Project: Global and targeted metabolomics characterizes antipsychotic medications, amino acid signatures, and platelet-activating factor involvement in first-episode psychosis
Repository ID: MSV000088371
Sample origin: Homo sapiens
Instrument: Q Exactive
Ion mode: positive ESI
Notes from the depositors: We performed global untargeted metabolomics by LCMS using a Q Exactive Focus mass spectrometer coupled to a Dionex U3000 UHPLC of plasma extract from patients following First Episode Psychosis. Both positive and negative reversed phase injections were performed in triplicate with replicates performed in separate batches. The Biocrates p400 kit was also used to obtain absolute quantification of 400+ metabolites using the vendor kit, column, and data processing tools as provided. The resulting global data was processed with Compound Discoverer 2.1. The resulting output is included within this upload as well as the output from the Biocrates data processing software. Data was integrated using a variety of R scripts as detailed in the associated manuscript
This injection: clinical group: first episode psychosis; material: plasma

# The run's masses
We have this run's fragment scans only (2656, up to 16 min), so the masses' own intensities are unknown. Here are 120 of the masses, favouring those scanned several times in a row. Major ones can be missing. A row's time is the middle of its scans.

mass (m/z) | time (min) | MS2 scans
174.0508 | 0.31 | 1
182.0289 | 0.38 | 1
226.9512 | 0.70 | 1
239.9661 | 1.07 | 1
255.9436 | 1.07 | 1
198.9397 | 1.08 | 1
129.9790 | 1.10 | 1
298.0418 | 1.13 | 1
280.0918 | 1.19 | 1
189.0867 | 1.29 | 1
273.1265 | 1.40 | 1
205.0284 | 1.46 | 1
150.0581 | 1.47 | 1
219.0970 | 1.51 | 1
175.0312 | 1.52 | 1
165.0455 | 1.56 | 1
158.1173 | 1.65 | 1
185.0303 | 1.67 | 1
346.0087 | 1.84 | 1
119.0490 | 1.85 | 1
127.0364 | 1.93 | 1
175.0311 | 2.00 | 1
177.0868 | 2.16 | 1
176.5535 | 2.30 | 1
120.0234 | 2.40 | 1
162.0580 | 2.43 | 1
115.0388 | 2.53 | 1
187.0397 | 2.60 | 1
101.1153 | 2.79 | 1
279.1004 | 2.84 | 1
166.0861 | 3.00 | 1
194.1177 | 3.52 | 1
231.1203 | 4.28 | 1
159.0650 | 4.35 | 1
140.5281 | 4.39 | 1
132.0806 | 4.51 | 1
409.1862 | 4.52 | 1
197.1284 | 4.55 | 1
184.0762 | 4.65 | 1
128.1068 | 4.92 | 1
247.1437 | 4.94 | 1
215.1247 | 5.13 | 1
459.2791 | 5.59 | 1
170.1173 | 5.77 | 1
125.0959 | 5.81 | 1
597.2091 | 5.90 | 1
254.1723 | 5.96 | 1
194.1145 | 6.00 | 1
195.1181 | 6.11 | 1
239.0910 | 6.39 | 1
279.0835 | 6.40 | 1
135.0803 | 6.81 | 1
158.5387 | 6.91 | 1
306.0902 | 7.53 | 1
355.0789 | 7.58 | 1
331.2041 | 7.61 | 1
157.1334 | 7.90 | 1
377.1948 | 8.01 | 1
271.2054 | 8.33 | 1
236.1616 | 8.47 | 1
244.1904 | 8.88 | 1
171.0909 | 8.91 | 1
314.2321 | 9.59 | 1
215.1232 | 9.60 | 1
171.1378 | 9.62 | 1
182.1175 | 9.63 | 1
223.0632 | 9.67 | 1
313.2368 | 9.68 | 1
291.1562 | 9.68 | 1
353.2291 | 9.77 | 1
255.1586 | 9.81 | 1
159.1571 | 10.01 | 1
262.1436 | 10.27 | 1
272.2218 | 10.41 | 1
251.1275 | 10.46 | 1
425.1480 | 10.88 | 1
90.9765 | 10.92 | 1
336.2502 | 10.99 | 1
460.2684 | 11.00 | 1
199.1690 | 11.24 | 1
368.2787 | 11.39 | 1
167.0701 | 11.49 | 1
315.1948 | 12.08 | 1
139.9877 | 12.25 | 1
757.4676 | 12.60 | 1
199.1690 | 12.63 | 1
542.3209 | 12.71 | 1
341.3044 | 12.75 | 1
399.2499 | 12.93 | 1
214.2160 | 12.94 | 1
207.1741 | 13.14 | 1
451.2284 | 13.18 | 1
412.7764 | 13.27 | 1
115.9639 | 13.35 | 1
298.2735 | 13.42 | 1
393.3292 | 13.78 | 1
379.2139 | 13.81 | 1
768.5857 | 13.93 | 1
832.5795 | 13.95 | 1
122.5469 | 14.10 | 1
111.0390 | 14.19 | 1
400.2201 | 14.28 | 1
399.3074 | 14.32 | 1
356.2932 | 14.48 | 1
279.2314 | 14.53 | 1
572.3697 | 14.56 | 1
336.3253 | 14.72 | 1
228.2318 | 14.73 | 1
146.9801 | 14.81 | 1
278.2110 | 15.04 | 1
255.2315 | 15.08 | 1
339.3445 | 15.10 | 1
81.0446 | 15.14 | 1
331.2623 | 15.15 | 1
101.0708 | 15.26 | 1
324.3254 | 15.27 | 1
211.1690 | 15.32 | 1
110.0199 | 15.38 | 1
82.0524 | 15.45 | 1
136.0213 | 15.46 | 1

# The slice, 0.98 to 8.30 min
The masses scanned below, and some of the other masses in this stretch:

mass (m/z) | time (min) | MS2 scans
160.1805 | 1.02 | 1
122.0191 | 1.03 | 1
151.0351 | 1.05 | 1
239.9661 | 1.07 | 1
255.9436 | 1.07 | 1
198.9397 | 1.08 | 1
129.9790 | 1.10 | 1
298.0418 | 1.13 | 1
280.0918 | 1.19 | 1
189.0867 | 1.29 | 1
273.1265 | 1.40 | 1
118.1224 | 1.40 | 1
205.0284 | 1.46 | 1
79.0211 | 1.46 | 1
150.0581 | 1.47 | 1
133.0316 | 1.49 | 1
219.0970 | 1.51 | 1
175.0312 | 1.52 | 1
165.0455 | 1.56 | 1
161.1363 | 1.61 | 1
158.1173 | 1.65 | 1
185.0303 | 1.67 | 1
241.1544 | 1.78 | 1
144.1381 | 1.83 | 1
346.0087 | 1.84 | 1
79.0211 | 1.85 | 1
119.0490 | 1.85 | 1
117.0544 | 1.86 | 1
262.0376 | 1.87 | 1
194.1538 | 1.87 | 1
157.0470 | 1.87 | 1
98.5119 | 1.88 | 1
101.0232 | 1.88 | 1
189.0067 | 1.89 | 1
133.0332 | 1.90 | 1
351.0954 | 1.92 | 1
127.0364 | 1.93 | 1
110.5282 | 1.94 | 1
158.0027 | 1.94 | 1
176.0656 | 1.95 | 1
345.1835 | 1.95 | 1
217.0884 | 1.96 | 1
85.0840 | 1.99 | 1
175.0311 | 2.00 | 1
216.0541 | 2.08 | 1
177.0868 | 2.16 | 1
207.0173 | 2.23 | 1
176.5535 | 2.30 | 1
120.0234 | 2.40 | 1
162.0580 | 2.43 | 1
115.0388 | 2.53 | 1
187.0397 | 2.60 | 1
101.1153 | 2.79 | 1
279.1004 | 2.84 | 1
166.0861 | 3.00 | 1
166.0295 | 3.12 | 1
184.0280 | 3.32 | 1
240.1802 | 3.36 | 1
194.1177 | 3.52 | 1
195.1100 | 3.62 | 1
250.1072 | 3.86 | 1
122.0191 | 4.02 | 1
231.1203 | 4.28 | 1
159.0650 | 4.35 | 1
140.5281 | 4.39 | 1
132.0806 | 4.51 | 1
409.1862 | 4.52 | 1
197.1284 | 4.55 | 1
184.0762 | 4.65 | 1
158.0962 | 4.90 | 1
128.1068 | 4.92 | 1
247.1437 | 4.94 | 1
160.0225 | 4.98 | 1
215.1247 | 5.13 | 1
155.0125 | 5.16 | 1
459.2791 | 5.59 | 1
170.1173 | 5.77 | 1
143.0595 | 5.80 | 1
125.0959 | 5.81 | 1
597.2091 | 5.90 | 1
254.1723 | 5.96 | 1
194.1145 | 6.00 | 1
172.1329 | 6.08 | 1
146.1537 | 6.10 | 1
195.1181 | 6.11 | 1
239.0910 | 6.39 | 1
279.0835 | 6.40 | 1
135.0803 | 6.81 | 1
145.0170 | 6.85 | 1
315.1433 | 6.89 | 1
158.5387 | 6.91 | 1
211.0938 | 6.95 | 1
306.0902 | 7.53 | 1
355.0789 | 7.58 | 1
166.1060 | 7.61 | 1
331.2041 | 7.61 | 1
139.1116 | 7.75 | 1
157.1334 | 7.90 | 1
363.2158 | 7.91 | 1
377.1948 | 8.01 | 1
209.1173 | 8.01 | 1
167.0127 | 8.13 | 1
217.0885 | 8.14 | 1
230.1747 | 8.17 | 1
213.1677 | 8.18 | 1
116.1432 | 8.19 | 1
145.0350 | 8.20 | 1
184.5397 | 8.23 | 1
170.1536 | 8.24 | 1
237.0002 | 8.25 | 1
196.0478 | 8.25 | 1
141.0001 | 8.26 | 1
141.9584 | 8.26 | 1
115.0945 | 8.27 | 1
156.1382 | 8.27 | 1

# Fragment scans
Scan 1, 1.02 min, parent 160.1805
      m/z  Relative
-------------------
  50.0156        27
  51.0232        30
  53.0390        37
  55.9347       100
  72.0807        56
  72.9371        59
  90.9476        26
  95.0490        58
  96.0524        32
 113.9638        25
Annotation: Best ion formula, uncertain: C8H22N3+. Much of the strong signal is not assigned to this ion.

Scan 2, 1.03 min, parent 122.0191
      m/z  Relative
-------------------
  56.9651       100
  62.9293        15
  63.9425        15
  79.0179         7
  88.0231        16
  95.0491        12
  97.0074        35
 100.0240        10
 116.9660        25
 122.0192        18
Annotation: Likely magnesium adduct ion: MgC3H7O2Na+. This scan alone may not settle the call.

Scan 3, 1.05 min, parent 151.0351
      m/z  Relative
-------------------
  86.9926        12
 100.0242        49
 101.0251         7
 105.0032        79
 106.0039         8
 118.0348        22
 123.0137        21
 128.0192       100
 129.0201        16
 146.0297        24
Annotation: Likely magnesium adduct ion: MgC5H7N2O2+.

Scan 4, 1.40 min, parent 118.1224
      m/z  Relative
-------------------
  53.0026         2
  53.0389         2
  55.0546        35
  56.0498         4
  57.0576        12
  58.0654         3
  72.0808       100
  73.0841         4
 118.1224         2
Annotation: Precursor loses C2H6O to 72.0808. Tentative formulas, best first: C6H16NO+, score 0.87. Assuming C6H16NO+: fragments: 72.0808 C4H10N+, 55.0546 C4H7+. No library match.

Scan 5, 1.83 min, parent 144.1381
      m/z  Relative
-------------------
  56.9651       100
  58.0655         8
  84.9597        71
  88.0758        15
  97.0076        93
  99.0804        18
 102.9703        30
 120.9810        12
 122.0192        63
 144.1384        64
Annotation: Best ion formula, uncertain: C8H18NO+. The call may need more than this one scan. Much of the strong signal is not assigned to this ion.

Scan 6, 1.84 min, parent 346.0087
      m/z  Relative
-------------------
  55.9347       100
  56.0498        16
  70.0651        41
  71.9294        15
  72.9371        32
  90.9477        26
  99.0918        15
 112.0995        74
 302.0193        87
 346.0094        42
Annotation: Likely iron adduct ion: FeC10H14N2O8+.

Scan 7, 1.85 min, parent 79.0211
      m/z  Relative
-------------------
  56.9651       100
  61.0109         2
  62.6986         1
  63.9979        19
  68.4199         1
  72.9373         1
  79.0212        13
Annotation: Composition C2H7OS+; not identified further. Much of the strong signal is not assigned to this ion.

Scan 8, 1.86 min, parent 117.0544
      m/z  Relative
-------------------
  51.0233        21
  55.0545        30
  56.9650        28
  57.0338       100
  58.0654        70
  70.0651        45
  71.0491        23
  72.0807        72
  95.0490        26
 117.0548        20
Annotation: Precursor loses CH2O2 to 71.0491, C2H4O2 to 57.0338. Fragments with one fitting formula: 71.0491 C4H7O+, 57.0338 C3H5O+, 55.0545 C4H7+, 51.0233 C4H3+. No formula scored well. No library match.

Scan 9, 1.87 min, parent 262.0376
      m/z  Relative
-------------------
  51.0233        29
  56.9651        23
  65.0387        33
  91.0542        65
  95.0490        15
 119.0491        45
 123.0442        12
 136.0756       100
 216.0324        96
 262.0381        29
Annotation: Tentatively tyrosine O-sulfate, NC(Cc1ccc(OS(=O)(=O)O)cc1)C(=O)O (C9H11NO6S, [M+H]+).
Assigned peaks:
- 262.0381: precursor
- 216.0324: C8H10NO4S+ (loss of CH2O2)
- 136.0756: C8H10NO+
- 123.0442: C7H7O2+
- 119.0491: C8H7O+
- 95.0490: C6H7O+
- 91.0542: C7H7+
- 65.0387: C5H5+
- 51.0233: C4H3+
Structure candidates for C9H11NO6S [M+H]+, most likely first:
- tyrosine O-sulfate, NC(Cc1ccc(OS(=O)(=O)O)cc1)C(=O)O: 0.68
- other: 0.32

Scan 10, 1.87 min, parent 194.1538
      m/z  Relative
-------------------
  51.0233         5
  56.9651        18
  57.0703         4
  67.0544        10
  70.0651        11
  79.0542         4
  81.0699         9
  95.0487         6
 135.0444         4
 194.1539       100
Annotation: Best ion formula, uncertain: C12H20NO+.
Assigned peaks:
- 194.1539: precursor
- 95.0487: C6H7O+ (loss of C6H13N)
- 81.0699: C6H9+
- 79.0542: C6H7+
- 70.0651: C4H8N+
- 67.0544: C5H7+
- 57.0703: C4H9+
- 51.0233: C4H3+

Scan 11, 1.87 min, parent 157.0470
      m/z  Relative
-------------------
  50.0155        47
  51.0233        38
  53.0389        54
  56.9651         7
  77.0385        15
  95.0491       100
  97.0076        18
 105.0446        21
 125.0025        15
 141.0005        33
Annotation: Fragments with one fitting formula: 105.0446 C6H5N2+. No formula scored well. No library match.

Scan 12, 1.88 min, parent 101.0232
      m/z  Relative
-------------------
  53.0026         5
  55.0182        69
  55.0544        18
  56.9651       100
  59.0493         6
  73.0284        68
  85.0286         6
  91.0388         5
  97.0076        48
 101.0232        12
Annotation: Composition C4H5O3+; not identified further. Much of the strong signal is not assigned to this ion.

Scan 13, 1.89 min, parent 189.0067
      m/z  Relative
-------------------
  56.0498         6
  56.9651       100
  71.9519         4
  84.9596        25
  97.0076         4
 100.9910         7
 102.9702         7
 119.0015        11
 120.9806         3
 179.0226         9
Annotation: Likely calcium adduct ion: CaC5H9O5+.

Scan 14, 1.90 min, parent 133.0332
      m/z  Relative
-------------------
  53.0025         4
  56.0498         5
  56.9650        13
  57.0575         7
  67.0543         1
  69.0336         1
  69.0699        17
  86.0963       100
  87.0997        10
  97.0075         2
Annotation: Fragments with one fitting formula: 69.0699 C5H9+. No formula scored well. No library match.

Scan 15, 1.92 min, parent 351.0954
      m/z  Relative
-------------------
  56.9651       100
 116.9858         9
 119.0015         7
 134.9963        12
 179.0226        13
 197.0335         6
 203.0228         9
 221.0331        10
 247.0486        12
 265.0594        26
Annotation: Likely calcium adduct ion: CaC12H23O9+.

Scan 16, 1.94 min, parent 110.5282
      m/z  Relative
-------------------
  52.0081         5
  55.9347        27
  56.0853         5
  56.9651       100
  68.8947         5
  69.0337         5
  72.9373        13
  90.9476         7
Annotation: Reads as inorganic or metal-containing ion.

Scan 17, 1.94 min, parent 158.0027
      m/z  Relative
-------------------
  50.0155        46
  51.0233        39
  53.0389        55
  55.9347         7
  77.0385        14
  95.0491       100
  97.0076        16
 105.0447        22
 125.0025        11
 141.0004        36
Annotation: Fragments with one fitting formula: 51.0233 C4H3+. No formula scored well. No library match.

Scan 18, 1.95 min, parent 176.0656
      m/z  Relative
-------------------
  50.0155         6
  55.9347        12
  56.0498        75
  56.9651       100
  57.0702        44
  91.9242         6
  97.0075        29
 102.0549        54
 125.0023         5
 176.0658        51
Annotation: Fragments with one fitting formula: 102.0549 C4H8NO2+. No formula scored well. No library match.

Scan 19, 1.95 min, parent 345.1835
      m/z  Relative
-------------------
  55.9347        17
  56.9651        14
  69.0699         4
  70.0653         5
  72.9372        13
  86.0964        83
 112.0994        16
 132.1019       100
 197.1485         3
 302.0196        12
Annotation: Fragments with one fitting formula: 132.1019 C6H14NO2+, 86.0964 C5H12N+. Tentative formulas, best first: C16H29N2O4S+, score 0.40. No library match.

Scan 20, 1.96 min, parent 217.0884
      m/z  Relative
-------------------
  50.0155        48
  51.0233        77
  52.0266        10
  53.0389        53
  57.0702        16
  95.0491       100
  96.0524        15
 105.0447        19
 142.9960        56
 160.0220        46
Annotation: Fragments with one fitting formula: 95.0491 C6H7O+, 57.0702 C4H9+, 53.0389 C4H5+, 51.0233 C4H3+. No formula scored well. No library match.

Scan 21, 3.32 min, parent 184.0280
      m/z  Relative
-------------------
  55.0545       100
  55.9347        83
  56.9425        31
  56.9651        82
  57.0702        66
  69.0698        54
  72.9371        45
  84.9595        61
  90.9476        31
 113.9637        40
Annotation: Fragments with one fitting formula: 55.0545 C4H7+. No formula scored well. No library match.

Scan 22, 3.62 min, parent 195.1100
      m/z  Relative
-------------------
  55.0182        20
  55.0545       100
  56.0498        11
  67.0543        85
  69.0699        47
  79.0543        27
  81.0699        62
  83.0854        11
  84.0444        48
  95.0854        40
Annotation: Fragments with one fitting formula: 95.0854 C7H11+, 84.0444 C4H6NO+, 83.0854 C6H11+, 81.0699 C6H9+, 69.0699 C5H9+, 67.0543 C5H7+, 56.0498 C3H6N+, 55.0545 C4H7+, 55.0182 C3H3O+. No formula scored well. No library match.

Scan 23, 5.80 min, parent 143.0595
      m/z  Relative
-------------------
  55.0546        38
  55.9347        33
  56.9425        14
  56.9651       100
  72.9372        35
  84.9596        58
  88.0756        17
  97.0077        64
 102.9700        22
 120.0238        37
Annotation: No formula scored well. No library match.

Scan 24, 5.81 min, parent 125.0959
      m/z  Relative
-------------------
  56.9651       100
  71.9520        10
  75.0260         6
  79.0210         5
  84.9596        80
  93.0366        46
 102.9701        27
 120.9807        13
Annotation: Best ion formula, uncertain: C8H13O+. Another ion of the same compound would help confirm this. Much of the strong signal is not assigned to this ion.

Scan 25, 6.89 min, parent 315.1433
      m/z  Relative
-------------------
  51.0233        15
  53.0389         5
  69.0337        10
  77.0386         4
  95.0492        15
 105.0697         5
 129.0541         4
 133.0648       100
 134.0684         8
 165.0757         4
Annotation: Likely formula C15H22O7 ([M+H]+, ion C15H23O7+).
Assigned peaks:
- 165.0757: C6H13O5+
- 133.0648: C9H9O+
- 129.0541: C6H9O3+
- 105.0697: C8H9+
- 95.0492: C6H7O+
- 77.0386: C6H5+
- 69.0337: C4H5O+
- 53.0389: C4H5+
- 51.0233: C4H3+

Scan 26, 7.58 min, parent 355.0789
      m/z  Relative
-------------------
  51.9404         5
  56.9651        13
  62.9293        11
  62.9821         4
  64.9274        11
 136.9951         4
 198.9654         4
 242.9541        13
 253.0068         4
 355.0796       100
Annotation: No formula scored well. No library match.

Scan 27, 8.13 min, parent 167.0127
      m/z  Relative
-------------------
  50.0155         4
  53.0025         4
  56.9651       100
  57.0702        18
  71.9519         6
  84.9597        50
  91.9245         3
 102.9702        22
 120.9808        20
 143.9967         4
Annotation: Reads as inorganic or metal-containing ion.

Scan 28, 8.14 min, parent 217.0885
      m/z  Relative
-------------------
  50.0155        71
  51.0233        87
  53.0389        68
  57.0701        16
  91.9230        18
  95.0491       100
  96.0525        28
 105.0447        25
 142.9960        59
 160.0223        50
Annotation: Fragments with one fitting formula: 95.0491 C6H7O+, 57.0701 C4H9+, 53.0389 C4H5+, 51.0233 C4H3+. Tentative formulas, best first: C10H17O3S+, score 0.46. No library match.

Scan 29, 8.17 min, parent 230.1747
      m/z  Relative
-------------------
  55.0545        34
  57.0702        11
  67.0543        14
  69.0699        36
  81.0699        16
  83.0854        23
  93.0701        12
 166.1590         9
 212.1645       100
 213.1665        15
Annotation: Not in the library, but it fragments like a known compound (CCCC(C)CC(CN)CC(=O)O) offset by +42.0106 = +C2H2O. Likely C12H23NO3, observed as [M+H]+. The link is tentative.
Assigned peaks:
- 212.1645: C12H22NO2+ (loss of H2O)
- 93.0701: C7H9+
- 83.0854: C6H11+
- 81.0699: C6H9+
- 69.0699: C5H9+
- 67.0543: C5H7+
- 57.0702: C4H9+
- 55.0545: C4H7+

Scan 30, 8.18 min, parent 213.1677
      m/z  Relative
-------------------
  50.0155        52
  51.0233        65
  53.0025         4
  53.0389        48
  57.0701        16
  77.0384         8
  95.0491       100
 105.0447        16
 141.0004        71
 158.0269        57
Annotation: Best ion formula, uncertain: C12H22NO2+. The selected precursor is its M+1 isotope peak.

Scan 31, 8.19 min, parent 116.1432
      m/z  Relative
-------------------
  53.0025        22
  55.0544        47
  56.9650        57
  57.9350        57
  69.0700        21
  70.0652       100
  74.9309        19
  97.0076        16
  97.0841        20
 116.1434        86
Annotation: No formula scored well. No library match.

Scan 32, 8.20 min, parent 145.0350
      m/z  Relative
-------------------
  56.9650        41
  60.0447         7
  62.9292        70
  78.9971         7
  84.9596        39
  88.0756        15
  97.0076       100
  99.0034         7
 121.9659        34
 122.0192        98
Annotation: No formula scored well. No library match.

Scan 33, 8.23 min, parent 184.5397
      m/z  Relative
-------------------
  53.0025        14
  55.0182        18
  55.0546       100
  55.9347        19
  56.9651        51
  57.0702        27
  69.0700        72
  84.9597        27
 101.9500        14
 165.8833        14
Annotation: No formula scored well. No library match.

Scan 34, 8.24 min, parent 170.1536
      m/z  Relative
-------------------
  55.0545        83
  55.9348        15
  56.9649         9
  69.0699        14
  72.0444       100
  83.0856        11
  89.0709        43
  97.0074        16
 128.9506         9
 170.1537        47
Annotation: Likely formula C10H19NO ([M+H]+, ion C10H20NO+).
Assigned peaks:
- 170.1537: precursor
- 83.0856: C6H11+ (loss of C4H9NO)
- 72.0444: C3H6NO+ (loss of C7H14)
- 69.0699: C5H9+
- 55.0545: C4H7+

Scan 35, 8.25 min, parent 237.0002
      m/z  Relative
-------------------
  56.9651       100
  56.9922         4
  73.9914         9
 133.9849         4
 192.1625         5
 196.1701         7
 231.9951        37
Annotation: Likely calcium adduct ion: CaC8H9N2O2S+.

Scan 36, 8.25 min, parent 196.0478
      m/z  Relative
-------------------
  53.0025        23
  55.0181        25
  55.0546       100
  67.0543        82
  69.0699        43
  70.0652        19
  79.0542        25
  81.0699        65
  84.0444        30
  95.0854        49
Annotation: Fragments with one fitting formula: 84.0444 C4H6NO+, 55.0181 C3H3O+. No formula scored well. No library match.

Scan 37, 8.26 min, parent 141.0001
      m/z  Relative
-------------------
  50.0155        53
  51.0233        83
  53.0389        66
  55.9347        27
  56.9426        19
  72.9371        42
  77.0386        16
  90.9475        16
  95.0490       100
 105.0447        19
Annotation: Composition C6H5O2S+; not identified further. Much of the strong signal is not assigned to this ion.

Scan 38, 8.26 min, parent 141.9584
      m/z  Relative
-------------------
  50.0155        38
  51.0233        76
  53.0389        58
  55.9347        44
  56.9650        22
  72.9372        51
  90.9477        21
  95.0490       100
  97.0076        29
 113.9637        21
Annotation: Likely iron adduct ion: FeC3H4NO2+.

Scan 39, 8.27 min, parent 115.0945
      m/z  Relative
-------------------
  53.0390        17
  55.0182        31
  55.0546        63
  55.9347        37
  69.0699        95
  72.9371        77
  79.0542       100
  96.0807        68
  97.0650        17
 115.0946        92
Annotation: Tentatively Caprolactam, OC1=NCCCCC1 (C6H11NO, [M+H]+). The selected precursor is its M+1 isotope peak.

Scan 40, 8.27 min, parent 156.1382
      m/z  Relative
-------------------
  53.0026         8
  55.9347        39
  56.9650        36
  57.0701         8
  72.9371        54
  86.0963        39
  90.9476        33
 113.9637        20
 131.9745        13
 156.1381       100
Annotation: Fragments with one fitting formula: 86.0963 C5H12N+, 57.0701 C4H9+. No formula scored well. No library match.

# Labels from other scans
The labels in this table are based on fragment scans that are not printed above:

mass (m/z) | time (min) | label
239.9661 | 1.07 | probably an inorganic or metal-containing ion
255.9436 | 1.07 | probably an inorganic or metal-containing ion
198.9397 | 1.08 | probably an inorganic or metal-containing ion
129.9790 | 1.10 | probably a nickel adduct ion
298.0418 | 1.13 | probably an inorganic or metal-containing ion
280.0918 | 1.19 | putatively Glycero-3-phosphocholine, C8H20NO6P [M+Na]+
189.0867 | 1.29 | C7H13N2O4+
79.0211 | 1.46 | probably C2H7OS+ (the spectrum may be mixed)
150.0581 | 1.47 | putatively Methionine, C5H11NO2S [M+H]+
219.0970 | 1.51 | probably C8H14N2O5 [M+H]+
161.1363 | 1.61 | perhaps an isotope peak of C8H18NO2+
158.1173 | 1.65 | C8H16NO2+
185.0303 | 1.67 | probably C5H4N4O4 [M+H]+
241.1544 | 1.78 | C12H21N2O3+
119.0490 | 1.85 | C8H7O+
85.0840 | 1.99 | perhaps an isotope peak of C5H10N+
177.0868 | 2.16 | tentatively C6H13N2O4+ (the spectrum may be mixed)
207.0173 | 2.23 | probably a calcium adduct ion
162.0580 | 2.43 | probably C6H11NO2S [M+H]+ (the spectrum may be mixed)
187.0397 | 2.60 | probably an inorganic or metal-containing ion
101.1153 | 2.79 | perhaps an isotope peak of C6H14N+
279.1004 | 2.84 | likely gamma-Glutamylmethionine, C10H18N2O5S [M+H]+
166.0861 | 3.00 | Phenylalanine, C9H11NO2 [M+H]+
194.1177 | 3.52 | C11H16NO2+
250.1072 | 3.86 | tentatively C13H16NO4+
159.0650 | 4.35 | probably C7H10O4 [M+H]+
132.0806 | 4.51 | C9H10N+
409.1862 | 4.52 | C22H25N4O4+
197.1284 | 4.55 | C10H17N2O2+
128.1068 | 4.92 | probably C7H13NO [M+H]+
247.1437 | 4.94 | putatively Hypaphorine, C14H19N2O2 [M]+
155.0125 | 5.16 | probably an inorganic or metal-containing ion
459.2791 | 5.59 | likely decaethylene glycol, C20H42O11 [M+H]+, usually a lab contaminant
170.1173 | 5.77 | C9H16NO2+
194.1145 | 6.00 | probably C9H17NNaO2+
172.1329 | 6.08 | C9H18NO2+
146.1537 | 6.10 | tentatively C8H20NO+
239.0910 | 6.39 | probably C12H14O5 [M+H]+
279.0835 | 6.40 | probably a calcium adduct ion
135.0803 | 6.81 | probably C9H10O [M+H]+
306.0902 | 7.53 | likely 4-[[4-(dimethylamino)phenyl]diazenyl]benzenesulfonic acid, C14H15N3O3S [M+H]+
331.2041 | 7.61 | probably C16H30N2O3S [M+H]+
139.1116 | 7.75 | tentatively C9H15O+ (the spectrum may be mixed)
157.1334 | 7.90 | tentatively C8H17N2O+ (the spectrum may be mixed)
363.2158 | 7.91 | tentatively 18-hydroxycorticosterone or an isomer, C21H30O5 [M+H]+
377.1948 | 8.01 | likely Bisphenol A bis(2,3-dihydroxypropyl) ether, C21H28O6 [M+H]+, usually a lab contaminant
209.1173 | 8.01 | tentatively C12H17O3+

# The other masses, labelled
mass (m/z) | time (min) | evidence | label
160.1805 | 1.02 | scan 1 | tentatively C8H22N3+ (the spectrum may be mixed)
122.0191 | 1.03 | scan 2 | probably a magnesium adduct ion
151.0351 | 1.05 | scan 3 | probably a magnesium adduct ion
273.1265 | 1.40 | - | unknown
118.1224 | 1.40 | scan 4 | unknown
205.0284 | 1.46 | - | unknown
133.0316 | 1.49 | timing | probably [M+H-NH3]+ of the molecule that gives 150.0581 (putatively Methionine)
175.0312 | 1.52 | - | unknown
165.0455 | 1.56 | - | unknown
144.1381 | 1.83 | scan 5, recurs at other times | tentatively C8H18NO+ (the spectrum may be mixed) (perhaps background, or a peak's tail)
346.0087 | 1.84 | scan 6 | probably an iron adduct ion
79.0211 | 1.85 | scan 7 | probably C2H7OS+ (the spectrum may be mixed)
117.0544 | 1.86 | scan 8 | unknown
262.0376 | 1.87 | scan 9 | tentatively tyrosine O-sulfate, C9H11NO6S [M+H]+
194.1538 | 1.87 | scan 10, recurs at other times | tentatively C12H20NO+ (perhaps background, or a peak's tail)
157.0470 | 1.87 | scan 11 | unknown
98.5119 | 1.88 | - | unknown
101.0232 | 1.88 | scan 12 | probably C4H5O3+ (the spectrum may be mixed)
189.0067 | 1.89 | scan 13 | probably a calcium adduct ion
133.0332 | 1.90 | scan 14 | unknown
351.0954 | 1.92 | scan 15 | probably a calcium adduct ion
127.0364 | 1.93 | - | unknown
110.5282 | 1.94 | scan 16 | probably an inorganic or metal-containing ion
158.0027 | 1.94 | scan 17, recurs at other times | unknown (perhaps background, or a peak's tail)
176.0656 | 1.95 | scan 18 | unknown
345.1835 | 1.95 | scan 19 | unknown
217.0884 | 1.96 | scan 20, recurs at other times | unknown (perhaps background, or a peak's tail)
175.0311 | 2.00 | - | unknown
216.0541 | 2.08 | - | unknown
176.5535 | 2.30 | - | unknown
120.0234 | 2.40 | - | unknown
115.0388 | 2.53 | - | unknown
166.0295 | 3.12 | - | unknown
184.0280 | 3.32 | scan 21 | unknown
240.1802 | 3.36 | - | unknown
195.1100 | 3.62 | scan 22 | unknown
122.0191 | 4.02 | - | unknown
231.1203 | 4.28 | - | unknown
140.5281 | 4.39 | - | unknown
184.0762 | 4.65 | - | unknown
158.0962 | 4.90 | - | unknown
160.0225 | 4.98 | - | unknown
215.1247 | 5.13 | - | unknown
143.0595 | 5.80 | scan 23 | unknown
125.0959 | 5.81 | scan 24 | tentatively C8H13O+ (the spectrum may be mixed)
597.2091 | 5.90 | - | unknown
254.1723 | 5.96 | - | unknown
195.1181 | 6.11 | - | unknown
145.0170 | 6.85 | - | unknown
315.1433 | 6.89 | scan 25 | probably C15H22O7 [M+H]+
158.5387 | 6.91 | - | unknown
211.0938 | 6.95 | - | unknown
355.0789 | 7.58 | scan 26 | unknown
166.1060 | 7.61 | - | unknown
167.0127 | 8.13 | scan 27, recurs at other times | probably an inorganic or metal-containing ion (perhaps background, or a peak's tail)
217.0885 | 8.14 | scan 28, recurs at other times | unknown (perhaps background, or a peak's tail)
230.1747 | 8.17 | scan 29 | probably C12H23NO3 [M+H]+
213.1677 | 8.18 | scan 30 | perhaps an isotope peak of C12H22NO2+
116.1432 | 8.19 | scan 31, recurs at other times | unknown (perhaps background, or a peak's tail)
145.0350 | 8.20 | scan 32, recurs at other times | unknown (perhaps background, or a peak's tail)
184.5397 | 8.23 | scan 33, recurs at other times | unknown (perhaps background, or a peak's tail)
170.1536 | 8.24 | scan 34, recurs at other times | probably C10H19NO [M+H]+ (perhaps background, or a peak's tail)
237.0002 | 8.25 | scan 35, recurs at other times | probably a calcium adduct ion (perhaps background, or a peak's tail)
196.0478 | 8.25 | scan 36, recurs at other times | unknown (perhaps background, or a peak's tail)
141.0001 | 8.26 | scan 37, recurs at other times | probably C6H5O2S+ (the spectrum may be mixed) (perhaps background, or a peak's tail)
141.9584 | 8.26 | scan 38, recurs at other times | probably an iron adduct ion (perhaps background, or a peak's tail)
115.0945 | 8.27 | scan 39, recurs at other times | perhaps an isotope peak of C6H12NO+ (perhaps background, or a peak's tail)
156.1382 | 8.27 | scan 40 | unknown

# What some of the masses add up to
- At 1.47 min, 2 masses probably come from one molecule, putatively Methionine (C5H11NO2S): 150.0581 [M+H]+ and 133.0316 [M+H-NH3]+.